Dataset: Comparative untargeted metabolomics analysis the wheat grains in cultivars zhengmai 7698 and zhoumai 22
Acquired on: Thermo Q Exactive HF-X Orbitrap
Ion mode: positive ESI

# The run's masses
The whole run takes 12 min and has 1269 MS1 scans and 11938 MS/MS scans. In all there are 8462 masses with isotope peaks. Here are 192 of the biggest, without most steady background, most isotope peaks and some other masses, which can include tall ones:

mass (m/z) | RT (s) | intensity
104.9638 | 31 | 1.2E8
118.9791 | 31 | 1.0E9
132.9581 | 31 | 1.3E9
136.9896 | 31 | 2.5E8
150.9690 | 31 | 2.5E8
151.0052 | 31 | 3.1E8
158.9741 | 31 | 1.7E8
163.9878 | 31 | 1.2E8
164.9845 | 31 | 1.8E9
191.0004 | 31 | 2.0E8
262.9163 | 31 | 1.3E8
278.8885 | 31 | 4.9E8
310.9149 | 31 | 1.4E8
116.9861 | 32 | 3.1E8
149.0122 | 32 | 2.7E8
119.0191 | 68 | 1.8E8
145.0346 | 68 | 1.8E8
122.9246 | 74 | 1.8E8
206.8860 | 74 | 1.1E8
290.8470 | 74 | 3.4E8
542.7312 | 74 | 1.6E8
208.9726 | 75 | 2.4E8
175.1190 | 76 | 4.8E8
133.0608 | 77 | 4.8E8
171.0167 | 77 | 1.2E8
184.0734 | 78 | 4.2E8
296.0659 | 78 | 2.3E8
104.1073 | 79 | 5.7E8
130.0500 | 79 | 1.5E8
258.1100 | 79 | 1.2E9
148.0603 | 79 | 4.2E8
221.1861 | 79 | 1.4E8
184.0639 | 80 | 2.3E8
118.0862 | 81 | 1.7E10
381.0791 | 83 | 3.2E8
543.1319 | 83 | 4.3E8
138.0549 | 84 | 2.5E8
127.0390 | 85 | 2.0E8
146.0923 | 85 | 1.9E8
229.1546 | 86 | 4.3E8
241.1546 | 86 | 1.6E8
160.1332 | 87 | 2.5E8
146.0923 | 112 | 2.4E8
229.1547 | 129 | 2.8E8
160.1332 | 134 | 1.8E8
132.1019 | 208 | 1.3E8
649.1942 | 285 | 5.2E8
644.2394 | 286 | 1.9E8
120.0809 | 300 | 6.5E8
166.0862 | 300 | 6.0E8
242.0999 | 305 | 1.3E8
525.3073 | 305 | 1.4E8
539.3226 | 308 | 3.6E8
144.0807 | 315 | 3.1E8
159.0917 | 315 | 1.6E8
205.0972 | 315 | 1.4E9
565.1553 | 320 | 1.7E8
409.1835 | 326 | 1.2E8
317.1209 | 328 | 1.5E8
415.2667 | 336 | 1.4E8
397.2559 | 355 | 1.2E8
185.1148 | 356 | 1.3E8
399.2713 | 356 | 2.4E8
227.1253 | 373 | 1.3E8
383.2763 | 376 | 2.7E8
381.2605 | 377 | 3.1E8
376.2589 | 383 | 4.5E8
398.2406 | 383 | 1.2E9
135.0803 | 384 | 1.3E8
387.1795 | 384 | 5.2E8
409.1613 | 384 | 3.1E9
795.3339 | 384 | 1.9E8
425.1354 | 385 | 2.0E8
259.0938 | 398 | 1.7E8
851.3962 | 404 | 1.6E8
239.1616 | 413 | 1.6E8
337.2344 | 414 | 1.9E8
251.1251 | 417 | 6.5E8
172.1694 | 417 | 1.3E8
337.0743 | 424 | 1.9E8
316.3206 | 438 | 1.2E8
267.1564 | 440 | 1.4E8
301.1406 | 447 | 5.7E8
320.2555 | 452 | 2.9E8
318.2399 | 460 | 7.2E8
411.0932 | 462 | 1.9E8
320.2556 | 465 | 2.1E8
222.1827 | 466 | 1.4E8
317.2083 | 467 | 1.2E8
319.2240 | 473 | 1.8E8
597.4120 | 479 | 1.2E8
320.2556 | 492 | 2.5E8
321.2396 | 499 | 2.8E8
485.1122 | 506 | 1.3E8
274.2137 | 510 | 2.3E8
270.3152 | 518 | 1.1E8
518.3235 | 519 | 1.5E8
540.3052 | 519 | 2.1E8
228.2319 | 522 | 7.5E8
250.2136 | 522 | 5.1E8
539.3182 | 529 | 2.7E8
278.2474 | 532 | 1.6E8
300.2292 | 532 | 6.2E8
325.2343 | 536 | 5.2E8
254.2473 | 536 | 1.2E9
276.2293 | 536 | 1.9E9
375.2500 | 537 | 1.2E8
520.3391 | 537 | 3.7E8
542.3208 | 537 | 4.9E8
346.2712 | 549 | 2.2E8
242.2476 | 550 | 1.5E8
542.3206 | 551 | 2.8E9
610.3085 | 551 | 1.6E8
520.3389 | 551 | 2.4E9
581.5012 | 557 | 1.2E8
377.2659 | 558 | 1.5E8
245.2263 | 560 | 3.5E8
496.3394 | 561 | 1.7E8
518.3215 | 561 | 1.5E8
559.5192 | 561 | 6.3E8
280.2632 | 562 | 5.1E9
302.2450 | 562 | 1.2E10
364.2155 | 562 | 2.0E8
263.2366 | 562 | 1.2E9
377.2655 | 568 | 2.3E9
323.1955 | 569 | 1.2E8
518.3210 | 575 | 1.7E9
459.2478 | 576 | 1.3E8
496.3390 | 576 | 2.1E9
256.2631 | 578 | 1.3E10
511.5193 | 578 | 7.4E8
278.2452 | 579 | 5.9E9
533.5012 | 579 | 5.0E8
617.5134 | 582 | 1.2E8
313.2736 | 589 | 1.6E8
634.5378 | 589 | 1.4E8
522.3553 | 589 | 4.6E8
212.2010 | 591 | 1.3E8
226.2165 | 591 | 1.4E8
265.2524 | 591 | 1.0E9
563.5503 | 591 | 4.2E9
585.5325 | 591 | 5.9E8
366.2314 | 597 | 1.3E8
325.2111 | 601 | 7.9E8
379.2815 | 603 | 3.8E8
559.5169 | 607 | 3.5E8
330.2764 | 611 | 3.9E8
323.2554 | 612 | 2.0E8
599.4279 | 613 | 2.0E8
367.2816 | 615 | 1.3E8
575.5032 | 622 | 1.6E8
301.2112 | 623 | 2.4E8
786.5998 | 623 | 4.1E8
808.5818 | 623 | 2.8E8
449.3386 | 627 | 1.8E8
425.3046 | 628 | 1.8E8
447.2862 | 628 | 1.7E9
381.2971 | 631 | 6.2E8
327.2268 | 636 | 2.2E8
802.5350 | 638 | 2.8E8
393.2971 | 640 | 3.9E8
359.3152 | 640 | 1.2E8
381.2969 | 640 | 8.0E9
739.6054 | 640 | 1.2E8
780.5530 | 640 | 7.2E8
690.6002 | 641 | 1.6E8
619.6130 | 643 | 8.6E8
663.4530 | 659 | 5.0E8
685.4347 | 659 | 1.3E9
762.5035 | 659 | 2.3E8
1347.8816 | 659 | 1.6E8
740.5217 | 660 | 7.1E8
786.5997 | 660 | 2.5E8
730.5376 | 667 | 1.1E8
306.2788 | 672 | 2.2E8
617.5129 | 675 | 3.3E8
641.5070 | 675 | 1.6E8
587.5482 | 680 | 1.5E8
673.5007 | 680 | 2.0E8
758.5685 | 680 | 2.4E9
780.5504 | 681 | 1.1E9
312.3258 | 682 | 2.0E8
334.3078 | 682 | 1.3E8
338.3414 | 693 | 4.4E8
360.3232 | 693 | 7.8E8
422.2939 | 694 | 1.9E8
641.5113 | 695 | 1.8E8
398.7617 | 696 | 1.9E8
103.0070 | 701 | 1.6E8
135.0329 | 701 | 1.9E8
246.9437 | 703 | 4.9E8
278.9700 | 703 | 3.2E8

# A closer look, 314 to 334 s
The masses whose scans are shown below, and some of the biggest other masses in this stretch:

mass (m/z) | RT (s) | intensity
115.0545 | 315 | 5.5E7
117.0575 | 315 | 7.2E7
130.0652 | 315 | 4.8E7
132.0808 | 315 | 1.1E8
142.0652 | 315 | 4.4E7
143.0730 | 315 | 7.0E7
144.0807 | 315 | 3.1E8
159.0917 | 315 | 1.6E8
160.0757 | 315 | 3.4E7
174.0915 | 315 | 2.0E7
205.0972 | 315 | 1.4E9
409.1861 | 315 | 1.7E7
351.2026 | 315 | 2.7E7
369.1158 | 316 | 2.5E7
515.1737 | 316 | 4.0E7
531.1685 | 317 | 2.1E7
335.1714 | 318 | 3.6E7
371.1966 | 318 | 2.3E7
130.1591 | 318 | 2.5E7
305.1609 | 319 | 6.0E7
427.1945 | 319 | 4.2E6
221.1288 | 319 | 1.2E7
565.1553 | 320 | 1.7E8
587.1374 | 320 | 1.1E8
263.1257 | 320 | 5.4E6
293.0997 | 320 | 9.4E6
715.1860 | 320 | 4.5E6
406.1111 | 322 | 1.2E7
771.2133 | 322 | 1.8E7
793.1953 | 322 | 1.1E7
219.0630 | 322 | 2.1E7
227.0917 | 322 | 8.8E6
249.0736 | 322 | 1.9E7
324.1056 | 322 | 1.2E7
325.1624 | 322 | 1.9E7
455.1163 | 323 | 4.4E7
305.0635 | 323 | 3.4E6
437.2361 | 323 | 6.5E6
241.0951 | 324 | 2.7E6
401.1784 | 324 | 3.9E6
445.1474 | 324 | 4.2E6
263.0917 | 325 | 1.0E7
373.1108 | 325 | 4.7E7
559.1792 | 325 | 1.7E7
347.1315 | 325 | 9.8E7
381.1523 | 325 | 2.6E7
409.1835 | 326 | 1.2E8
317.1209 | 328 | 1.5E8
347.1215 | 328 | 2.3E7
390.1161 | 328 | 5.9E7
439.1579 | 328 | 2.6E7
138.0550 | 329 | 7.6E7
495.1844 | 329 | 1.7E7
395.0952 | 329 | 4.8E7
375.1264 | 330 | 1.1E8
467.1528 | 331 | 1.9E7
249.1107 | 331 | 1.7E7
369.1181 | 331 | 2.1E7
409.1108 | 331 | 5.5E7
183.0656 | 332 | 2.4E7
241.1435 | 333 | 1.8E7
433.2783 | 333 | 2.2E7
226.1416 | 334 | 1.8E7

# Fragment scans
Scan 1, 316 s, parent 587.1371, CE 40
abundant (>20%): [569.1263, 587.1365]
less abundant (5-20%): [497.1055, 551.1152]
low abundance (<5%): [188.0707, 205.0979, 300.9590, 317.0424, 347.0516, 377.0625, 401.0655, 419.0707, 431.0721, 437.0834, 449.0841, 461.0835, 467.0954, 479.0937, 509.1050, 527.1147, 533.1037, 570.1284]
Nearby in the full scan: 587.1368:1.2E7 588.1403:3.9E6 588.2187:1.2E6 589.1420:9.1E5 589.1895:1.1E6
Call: Fragment formulas: 569.1263 C26H26NaO13+, 497.1055 C23H22NaO11+. Tentatively Schaftoside, O=c1cc(-c2ccc(O)cc2)oc2c(C3OCC(O)C(O)C3O)c(O)c(C3OC(CO)C(O)C(O)C3O)c(O)c12 (C26H28O14, [M+Na]+). Class: Flavonoids.
Chance of each structure for C26H28O14 [M+Na]+:
- Schaftoside, O=c1cc(-c2ccc(O)cc2)oc2c(C3OCC(O)C(O)C3O)c(O)c(C3OC(CO)C(O)C(O)C3O)c(O)c12: 0.61
- Isoschaftoside, O=c1cc(-c2ccc(O)cc2)oc2c(C3OC(CO)C(O)C(O)C3O)c(O)c(C3OCC(O)C(O)C3O)c(O)c12: 0.11
- COc1ccc(-c2cc(=O)c3c(O)c(C4OCC(O)C(O)C4O)c(O)c(C4OCC(O)C(O)C4O)c3o2)cc1O: 0.03
- something else: 0.25

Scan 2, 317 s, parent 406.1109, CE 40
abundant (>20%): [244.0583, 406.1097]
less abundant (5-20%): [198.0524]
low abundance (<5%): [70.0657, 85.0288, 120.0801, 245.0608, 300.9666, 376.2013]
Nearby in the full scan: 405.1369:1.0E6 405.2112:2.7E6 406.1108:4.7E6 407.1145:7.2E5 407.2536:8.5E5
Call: Peaks explained: 244.0583 C11H11NNaO4+, 198.0524 C10H9NNaO2+. Ion C17H21NNaO9+, likely [M+Na]+ of C17H21NO9; structure open.

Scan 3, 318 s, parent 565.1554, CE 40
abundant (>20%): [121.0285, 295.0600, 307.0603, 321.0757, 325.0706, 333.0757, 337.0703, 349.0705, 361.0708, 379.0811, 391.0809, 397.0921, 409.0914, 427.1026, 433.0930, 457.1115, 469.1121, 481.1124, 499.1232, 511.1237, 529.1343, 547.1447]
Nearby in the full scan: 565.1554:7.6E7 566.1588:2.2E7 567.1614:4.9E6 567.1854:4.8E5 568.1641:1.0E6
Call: Appears at about the same time as scan 1, and the two masses fit one molecule, C26H28O14, as [M+Na]+ there and [M+H]+ here. Without that clue: Assigned ions: 511.1237 C26H23O11+, 427.1026 C22H19O9+, 325.0706 C18H13O6+, 321.0757 C19H13O5+, 307.0603 C18H11O5+, 295.0600 C17H11O5+. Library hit: Isoschaftoside; C26H28O14; [M+H]+; O=c1cc(-c2ccc(O)cc2)oc2c(C3OC(CO)C(O)C(O)C3O)c(O)c(C3OCC(O)C(O)C3O)c(O)c12. Alternative with the same formula: Schaftoside (O=c1cc(-c2ccc(O)cc2)oc2c(C3OCC(O)C(O)C3O)c(O)c(C3OC(CO)C(O)C(O)C3O)c(O)c12).

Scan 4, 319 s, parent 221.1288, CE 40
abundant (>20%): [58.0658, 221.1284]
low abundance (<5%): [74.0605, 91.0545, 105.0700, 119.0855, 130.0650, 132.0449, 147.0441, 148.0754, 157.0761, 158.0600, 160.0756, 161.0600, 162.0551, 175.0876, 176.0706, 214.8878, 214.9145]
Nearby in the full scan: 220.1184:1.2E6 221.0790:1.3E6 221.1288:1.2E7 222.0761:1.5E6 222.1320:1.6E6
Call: Assigned ions: 175.0876 C10H11N2O+, 58.0658 C3H8N+. Ion C12H17N2O2+, likely [M+H]+ of C12H16N2O2; structure open.
Chance of each structure for C12H16N2O2 [M+H]+:
- O=c1cccc2n1CC1CC2CN(CO)C1: 0.46
- C[N+]1([O-])CC2CC(C1)c1cccc(=O)n1C2: 0.03
- something else: 0.51

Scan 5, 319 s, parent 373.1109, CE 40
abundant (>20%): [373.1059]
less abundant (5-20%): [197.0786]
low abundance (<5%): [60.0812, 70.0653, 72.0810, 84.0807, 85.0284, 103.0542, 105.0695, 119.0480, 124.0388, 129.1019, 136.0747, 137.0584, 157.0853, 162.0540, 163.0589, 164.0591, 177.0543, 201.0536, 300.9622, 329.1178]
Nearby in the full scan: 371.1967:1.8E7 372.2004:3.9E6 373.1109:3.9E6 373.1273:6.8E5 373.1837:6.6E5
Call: Precursor loses C6H8O6 to 197.0786. By mass alone: 105.0695 C8H9+, 103.0542 C8H7+, 84.0807 C5H10N+, 72.0810 C4H10N+, 60.0812 C3H10N+.

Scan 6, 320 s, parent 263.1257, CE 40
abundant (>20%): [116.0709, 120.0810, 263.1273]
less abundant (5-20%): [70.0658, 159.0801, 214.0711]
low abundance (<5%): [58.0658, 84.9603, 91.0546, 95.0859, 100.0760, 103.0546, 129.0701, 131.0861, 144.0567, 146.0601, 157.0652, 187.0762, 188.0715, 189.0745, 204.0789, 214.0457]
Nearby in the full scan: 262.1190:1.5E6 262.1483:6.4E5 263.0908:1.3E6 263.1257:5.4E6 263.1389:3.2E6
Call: By mass alone: 120.0810 C8H10N+, 116.0709 C5H10NO2+, 100.0760 C5H10NO+, 70.0658 C4H8N+. Possible markers: 120.0810 (phenylalanine immonium), 70.0658 (proline immonium). The spectrum may be mixed.

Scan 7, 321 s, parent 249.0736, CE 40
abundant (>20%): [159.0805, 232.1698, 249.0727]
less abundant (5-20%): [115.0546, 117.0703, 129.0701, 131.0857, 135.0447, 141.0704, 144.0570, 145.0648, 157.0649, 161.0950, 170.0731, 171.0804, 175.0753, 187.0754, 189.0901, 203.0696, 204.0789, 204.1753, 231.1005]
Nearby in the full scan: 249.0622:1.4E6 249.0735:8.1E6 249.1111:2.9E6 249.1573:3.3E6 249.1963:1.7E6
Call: By mass alone: 117.0703 C9H9+. The spectrum may be mixed.

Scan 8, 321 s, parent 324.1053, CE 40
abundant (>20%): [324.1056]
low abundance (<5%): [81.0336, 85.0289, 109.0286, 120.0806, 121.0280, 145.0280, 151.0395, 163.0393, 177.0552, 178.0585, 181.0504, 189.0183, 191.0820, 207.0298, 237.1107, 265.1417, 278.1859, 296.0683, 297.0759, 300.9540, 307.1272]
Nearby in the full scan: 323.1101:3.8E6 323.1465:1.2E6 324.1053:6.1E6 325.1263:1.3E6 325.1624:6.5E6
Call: By mass alone: 120.0806 C8H10N+, 85.0289 C4H5O2+. Possible markers: 120.0806 (phenylalanine immonium).

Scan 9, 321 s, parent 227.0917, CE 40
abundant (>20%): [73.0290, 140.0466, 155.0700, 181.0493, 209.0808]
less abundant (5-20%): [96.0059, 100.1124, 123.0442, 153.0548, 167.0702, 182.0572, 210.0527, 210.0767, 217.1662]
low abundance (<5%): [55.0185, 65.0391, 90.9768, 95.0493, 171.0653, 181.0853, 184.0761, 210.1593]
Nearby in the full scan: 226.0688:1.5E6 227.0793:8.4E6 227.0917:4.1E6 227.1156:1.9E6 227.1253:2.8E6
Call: Fragments: 209.0808 C11H13O4+, 181.0493 C9H9O4+, 167.0702 C9H11O3+, 155.0700 C8H11O3+, 153.0548 C8H9O3+, 73.0290 C3H5O2+. [M+H]+ of C11H14O5, probably COc1cc(C(=O)CCO)cc(OC)c1O. Class: Organooxygen compounds. The spectrum may be mixed.
Chance of each structure for C11H14O5 [M+H]+:
- COc1cc(C(=O)CCO)cc(OC)c1O: 0.71
- something else: 0.29

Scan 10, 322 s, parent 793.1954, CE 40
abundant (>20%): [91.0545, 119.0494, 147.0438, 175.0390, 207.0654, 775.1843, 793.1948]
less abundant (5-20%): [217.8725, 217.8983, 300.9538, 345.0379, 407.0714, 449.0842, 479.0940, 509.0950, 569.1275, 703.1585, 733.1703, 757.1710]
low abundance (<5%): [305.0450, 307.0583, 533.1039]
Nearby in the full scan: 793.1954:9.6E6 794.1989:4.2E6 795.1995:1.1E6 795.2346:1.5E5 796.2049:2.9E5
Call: Assigned product ions: 775.1843 C37H36NaO17+, 175.0390 C10H7O3+, 119.0494 C8H7O+. Tentatively COc1cc(C=CC(=O)OC2C(c3c(O)c(C4OCC(O)C(O)C4O)c(O)c4c(=O)cc(-c5ccc(O)cc5)oc34)OC(CO)C(O)C2O)cc(OC)c1O or a related isomer (C37H38O18, [M+Na]+).

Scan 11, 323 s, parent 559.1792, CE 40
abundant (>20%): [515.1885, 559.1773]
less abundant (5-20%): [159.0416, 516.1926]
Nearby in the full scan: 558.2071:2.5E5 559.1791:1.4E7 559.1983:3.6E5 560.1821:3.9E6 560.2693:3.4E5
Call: Fragments: 515.1885 C25H32NaO10+, 159.0416 C8H8NaO2+. Ion C26H32NaO12+, likely [M+Na]+ of C26H32O12; structure open.

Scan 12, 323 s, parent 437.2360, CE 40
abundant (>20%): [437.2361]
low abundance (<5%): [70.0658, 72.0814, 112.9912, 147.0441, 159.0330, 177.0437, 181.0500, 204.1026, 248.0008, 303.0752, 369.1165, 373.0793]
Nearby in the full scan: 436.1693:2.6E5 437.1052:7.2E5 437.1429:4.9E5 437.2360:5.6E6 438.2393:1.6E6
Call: By mass alone: 72.0814 C4H10N+, 70.0658 C4H8N+. Possible markers: 70.0658 (proline immonium).

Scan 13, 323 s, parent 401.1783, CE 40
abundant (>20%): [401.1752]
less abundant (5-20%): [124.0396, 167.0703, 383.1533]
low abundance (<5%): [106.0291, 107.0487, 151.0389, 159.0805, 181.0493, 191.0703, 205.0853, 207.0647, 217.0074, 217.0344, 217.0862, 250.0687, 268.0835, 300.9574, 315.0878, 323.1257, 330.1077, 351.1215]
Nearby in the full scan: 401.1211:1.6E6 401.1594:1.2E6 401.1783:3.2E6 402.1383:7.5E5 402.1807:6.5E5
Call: By mass alone: 124.0396 C6H6NO2+. The spectrum may be mixed.

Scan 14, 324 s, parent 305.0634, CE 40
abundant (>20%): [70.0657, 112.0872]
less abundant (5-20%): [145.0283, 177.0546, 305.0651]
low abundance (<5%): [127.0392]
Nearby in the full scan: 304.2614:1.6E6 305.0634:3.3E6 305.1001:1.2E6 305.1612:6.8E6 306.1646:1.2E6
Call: By mass alone: 112.0872 C5H10N3+, 70.0657 C4H8N+. Possible markers: 70.0657 (proline immonium). The spectrum may be mixed.

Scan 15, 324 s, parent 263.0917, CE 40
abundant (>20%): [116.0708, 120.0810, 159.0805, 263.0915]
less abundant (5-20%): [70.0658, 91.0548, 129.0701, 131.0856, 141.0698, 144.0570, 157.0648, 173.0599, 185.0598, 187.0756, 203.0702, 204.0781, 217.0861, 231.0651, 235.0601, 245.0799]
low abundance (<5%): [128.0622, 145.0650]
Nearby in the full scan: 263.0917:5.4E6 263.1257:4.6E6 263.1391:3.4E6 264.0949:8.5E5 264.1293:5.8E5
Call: Precursor loses CH2O2 to 217.0861. By mass alone: 131.0856 C10H11+, 129.0701 C10H9+, 120.0810 C8H10N+, 116.0708 C5H10NO2+, 70.0658 C4H8N+. Possible markers: 120.0810 (phenylalanine immonium), 70.0658 (proline immonium). The spectrum may be mixed.

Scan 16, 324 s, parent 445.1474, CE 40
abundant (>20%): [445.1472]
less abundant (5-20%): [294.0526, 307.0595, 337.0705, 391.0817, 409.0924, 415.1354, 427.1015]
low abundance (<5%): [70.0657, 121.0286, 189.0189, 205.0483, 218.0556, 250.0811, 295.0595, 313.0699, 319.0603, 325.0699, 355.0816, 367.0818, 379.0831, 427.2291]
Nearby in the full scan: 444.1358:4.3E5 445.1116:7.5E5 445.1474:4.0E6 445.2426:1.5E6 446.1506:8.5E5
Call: By mass alone: 70.0657 C4H8N+. Possible markers: 70.0657 (proline immonium).

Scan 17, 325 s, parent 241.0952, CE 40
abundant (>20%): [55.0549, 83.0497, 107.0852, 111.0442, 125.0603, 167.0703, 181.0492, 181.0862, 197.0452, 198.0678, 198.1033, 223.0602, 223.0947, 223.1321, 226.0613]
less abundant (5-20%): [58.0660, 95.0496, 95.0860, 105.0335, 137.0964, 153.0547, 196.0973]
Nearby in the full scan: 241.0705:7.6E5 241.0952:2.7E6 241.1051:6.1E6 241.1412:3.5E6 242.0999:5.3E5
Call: By mass alone: 125.0603 C7H9O2+, 107.0852 C8H11+, 95.0860 C7H11+, 83.0497 C5H7O+, 55.0549 C4H7+. The spectrum may be mixed.

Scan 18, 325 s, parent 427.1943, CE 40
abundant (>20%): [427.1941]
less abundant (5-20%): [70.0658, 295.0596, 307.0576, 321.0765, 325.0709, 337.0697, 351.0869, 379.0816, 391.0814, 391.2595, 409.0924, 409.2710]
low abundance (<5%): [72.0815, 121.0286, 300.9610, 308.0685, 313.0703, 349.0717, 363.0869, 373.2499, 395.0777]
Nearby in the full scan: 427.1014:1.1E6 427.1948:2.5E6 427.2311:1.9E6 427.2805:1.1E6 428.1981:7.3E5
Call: By mass alone: 72.0815 C4H10N+, 70.0658 C4H8N+. Possible markers: 70.0658 (proline immonium). The spectrum may be mixed.

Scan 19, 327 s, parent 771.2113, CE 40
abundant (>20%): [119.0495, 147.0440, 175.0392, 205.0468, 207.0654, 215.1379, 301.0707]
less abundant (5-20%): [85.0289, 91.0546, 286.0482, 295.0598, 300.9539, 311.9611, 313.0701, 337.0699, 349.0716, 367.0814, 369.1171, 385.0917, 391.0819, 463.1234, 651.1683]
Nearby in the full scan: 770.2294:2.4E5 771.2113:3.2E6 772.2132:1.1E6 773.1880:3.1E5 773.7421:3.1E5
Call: Elutes with scan 10, and the two masses fit one molecule, C37H38O18, as [M+Na]+ there and [M+H]+ here. That would make the ion C37H39O18+.

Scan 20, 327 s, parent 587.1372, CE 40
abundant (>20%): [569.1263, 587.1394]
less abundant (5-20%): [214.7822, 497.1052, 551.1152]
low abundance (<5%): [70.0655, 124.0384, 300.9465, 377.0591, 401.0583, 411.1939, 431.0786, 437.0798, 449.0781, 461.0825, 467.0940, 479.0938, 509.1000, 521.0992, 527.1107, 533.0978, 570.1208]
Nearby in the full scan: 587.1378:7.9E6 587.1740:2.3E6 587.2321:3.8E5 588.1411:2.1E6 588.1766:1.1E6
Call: Appears at about the same time as scan 3, and the two masses fit one molecule, C26H28O14, as [M+H]+ there and [M+Na]+ here. The ion is then C26H28NaO14+.
Chance of each structure for C26H28O14 [M+Na]+:
- Apigenin 6-C-glucoside 8-C-arabinoside, O=c1cc(-c2ccc(O)cc2)oc2c(C3OC(CO)C(O)C3O)c(O)c(C3OC(CO)C(O)C(O)C3O)c(O)c12: 0.07
- Isoschaftoside, O=c1cc(-c2ccc(O)cc2)oc2c(C3OC(CO)C(O)C(O)C3O)c(O)c(C3OCC(O)C(O)C3O)c(O)c12: 0.05
- Schaftoside, O=c1cc(-c2ccc(O)cc2)oc2c(C3OCC(O)C(O)C3O)c(O)c(C3OC(CO)C(O)C(O)C3O)c(O)c12: 0.04
- something else: 0.84

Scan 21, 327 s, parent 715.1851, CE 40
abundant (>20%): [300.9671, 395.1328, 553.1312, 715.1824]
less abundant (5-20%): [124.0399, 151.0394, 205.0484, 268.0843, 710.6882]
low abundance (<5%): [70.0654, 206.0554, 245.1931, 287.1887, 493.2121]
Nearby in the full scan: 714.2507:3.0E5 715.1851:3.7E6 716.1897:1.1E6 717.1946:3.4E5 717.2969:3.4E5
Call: By mass alone: 124.0399 C6H6NO2+, 70.0654 C4H8N+.

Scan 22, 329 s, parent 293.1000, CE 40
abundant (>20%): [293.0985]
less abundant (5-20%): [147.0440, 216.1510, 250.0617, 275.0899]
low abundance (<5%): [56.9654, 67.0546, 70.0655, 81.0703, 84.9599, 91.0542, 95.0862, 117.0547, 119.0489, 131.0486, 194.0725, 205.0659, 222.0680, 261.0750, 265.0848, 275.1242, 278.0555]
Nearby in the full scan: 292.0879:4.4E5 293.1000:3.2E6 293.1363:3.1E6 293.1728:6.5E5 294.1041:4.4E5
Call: Precursor loses H2O to 275.0899. By mass alone: 117.0547 C5H9O3+, 95.0862 C7H11+, 91.0542 C7H7+, 81.0703 C6H9+, 70.0655 C4H8N+. Possible markers: 91.0542 (benzyl or tropylium), 70.0655 (proline immonium). The spectrum may be mixed.

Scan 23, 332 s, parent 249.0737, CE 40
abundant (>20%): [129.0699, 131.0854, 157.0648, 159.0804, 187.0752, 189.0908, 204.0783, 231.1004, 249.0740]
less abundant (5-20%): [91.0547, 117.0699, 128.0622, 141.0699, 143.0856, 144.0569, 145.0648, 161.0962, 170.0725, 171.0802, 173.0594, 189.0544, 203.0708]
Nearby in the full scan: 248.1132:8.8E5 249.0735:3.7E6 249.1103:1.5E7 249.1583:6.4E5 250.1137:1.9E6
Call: Appears at about the same time as scan 9, and the two masses fit one molecule, C11H14O5, as [M+H]+ there and [M+Na]+ here. So this ion is probably C11H14NaO5+.

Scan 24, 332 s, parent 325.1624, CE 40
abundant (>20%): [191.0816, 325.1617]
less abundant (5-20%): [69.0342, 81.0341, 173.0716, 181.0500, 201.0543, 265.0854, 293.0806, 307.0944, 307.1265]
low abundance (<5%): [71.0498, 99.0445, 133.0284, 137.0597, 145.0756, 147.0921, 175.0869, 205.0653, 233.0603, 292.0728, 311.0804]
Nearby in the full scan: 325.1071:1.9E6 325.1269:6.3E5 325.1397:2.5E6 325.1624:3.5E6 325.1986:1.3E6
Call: Assigned ions: 99.0445 C5H7O2+, 81.0341 C5H5O+, 69.0342 C4H5O+. Ion formula probably C15H26NaO6+. The spectrum may be mixed.

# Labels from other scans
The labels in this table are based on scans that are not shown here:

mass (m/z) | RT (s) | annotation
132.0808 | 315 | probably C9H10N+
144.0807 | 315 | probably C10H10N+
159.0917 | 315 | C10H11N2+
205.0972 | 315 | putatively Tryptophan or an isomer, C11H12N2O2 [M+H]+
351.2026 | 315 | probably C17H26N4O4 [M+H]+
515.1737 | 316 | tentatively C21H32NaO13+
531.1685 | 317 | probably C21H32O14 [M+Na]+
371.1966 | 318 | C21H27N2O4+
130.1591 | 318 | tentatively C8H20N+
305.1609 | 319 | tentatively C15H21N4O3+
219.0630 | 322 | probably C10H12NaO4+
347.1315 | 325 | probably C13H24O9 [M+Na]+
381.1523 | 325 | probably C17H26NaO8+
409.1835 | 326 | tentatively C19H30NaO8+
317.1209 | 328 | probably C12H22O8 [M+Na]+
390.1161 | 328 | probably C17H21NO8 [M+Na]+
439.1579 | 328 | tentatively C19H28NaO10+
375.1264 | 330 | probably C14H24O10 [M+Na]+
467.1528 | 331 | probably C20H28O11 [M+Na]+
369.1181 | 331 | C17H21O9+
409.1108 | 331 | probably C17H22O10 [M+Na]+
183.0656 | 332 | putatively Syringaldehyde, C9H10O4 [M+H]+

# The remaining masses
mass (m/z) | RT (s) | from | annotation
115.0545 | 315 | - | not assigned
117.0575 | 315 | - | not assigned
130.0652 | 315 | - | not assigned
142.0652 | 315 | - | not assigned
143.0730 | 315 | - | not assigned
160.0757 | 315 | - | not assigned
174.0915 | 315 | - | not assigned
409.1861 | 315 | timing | probably [2M+H]+ of the molecule that gives 205.0972 (putatively Tryptophan or an isomer)
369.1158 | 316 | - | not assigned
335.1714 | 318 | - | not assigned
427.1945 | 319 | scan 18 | not assigned
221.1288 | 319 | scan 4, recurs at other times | probably C12H16N2O2 [M+H]+ (perhaps background, or a peak's tail)
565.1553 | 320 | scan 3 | putatively Isoschaftoside or an isomer, C26H28O14 [M+H]+
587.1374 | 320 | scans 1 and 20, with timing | tentatively Schaftoside, C26H28O14 [M+Na]+, though it may just be [M+Na]+ of the molecule that gives 565.1553 (putatively Isoschaftoside or an isomer)
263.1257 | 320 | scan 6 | not assigned
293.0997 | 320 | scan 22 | not assigned
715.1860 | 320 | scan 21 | not assigned
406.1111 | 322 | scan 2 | probably C17H21NO9 [M+Na]+
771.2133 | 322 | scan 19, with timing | probably [M+H]+ of the molecule that gives 793.1953 (C37H38O18)
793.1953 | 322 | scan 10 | tentatively COc1cc(C=CC(=O)OC2C(c3c(O)c(C4OCC(O)C(O)C4O)c(O)c4c(=O)cc(-c5ccc(O)cc5)oc34)OC(CO)C(O)C2O)cc(OC)c1O or an isomer, C37H38O18 [M+Na]+
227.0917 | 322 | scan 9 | likely COc1cc(C(=O)CCO)cc(OC)c1O, C11H14O5 [M+H]+ (the spectrum may be mixed)
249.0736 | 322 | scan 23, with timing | probably [M+Na]+ of the molecule that gives 227.0917 (likely COc1cc(C(=O)CCO)cc(OC)c1O)
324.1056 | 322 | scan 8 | not assigned
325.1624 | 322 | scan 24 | tentatively C15H26NaO6+ (the spectrum may be mixed)
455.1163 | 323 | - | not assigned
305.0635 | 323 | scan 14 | not assigned
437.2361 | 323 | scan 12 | not assigned
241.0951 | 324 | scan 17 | not assigned
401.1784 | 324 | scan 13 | not assigned
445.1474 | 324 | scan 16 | not assigned
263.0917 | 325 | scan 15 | not assigned
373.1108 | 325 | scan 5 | not assigned
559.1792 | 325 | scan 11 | probably C26H32O12 [M+Na]+
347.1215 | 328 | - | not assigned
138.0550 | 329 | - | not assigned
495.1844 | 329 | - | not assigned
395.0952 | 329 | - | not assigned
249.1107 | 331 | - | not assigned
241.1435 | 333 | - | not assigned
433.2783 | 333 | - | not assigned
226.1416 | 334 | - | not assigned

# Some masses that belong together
- At 315 s, 2 masses probably come from one molecule, putatively Tryptophan or an isomer (C11H12N2O2): 205.0972 [M+H]+ and 409.1861 [2M+H]+.
- At 322 s, 2 masses probably come from one molecule, tentatively COc1cc(C=CC(=O)OC2C(c3c(O)c(C4OCC(O)C(O)C4O)c(O)c4c(=O)cc(-c5ccc(O)cc5)oc34)OC(CO)C(O)C2O)cc(OC)c1O or an isomer (C37H38O18): 793.1953 [M+Na]+ and 771.2133 [M+H]+.
- At 322 s, 2 masses probably come from one molecule, likely COc1cc(C(=O)CCO)cc(OC)c1O (C11H14O5): 227.0917 [M+H]+ and 249.0736 [M+Na]+.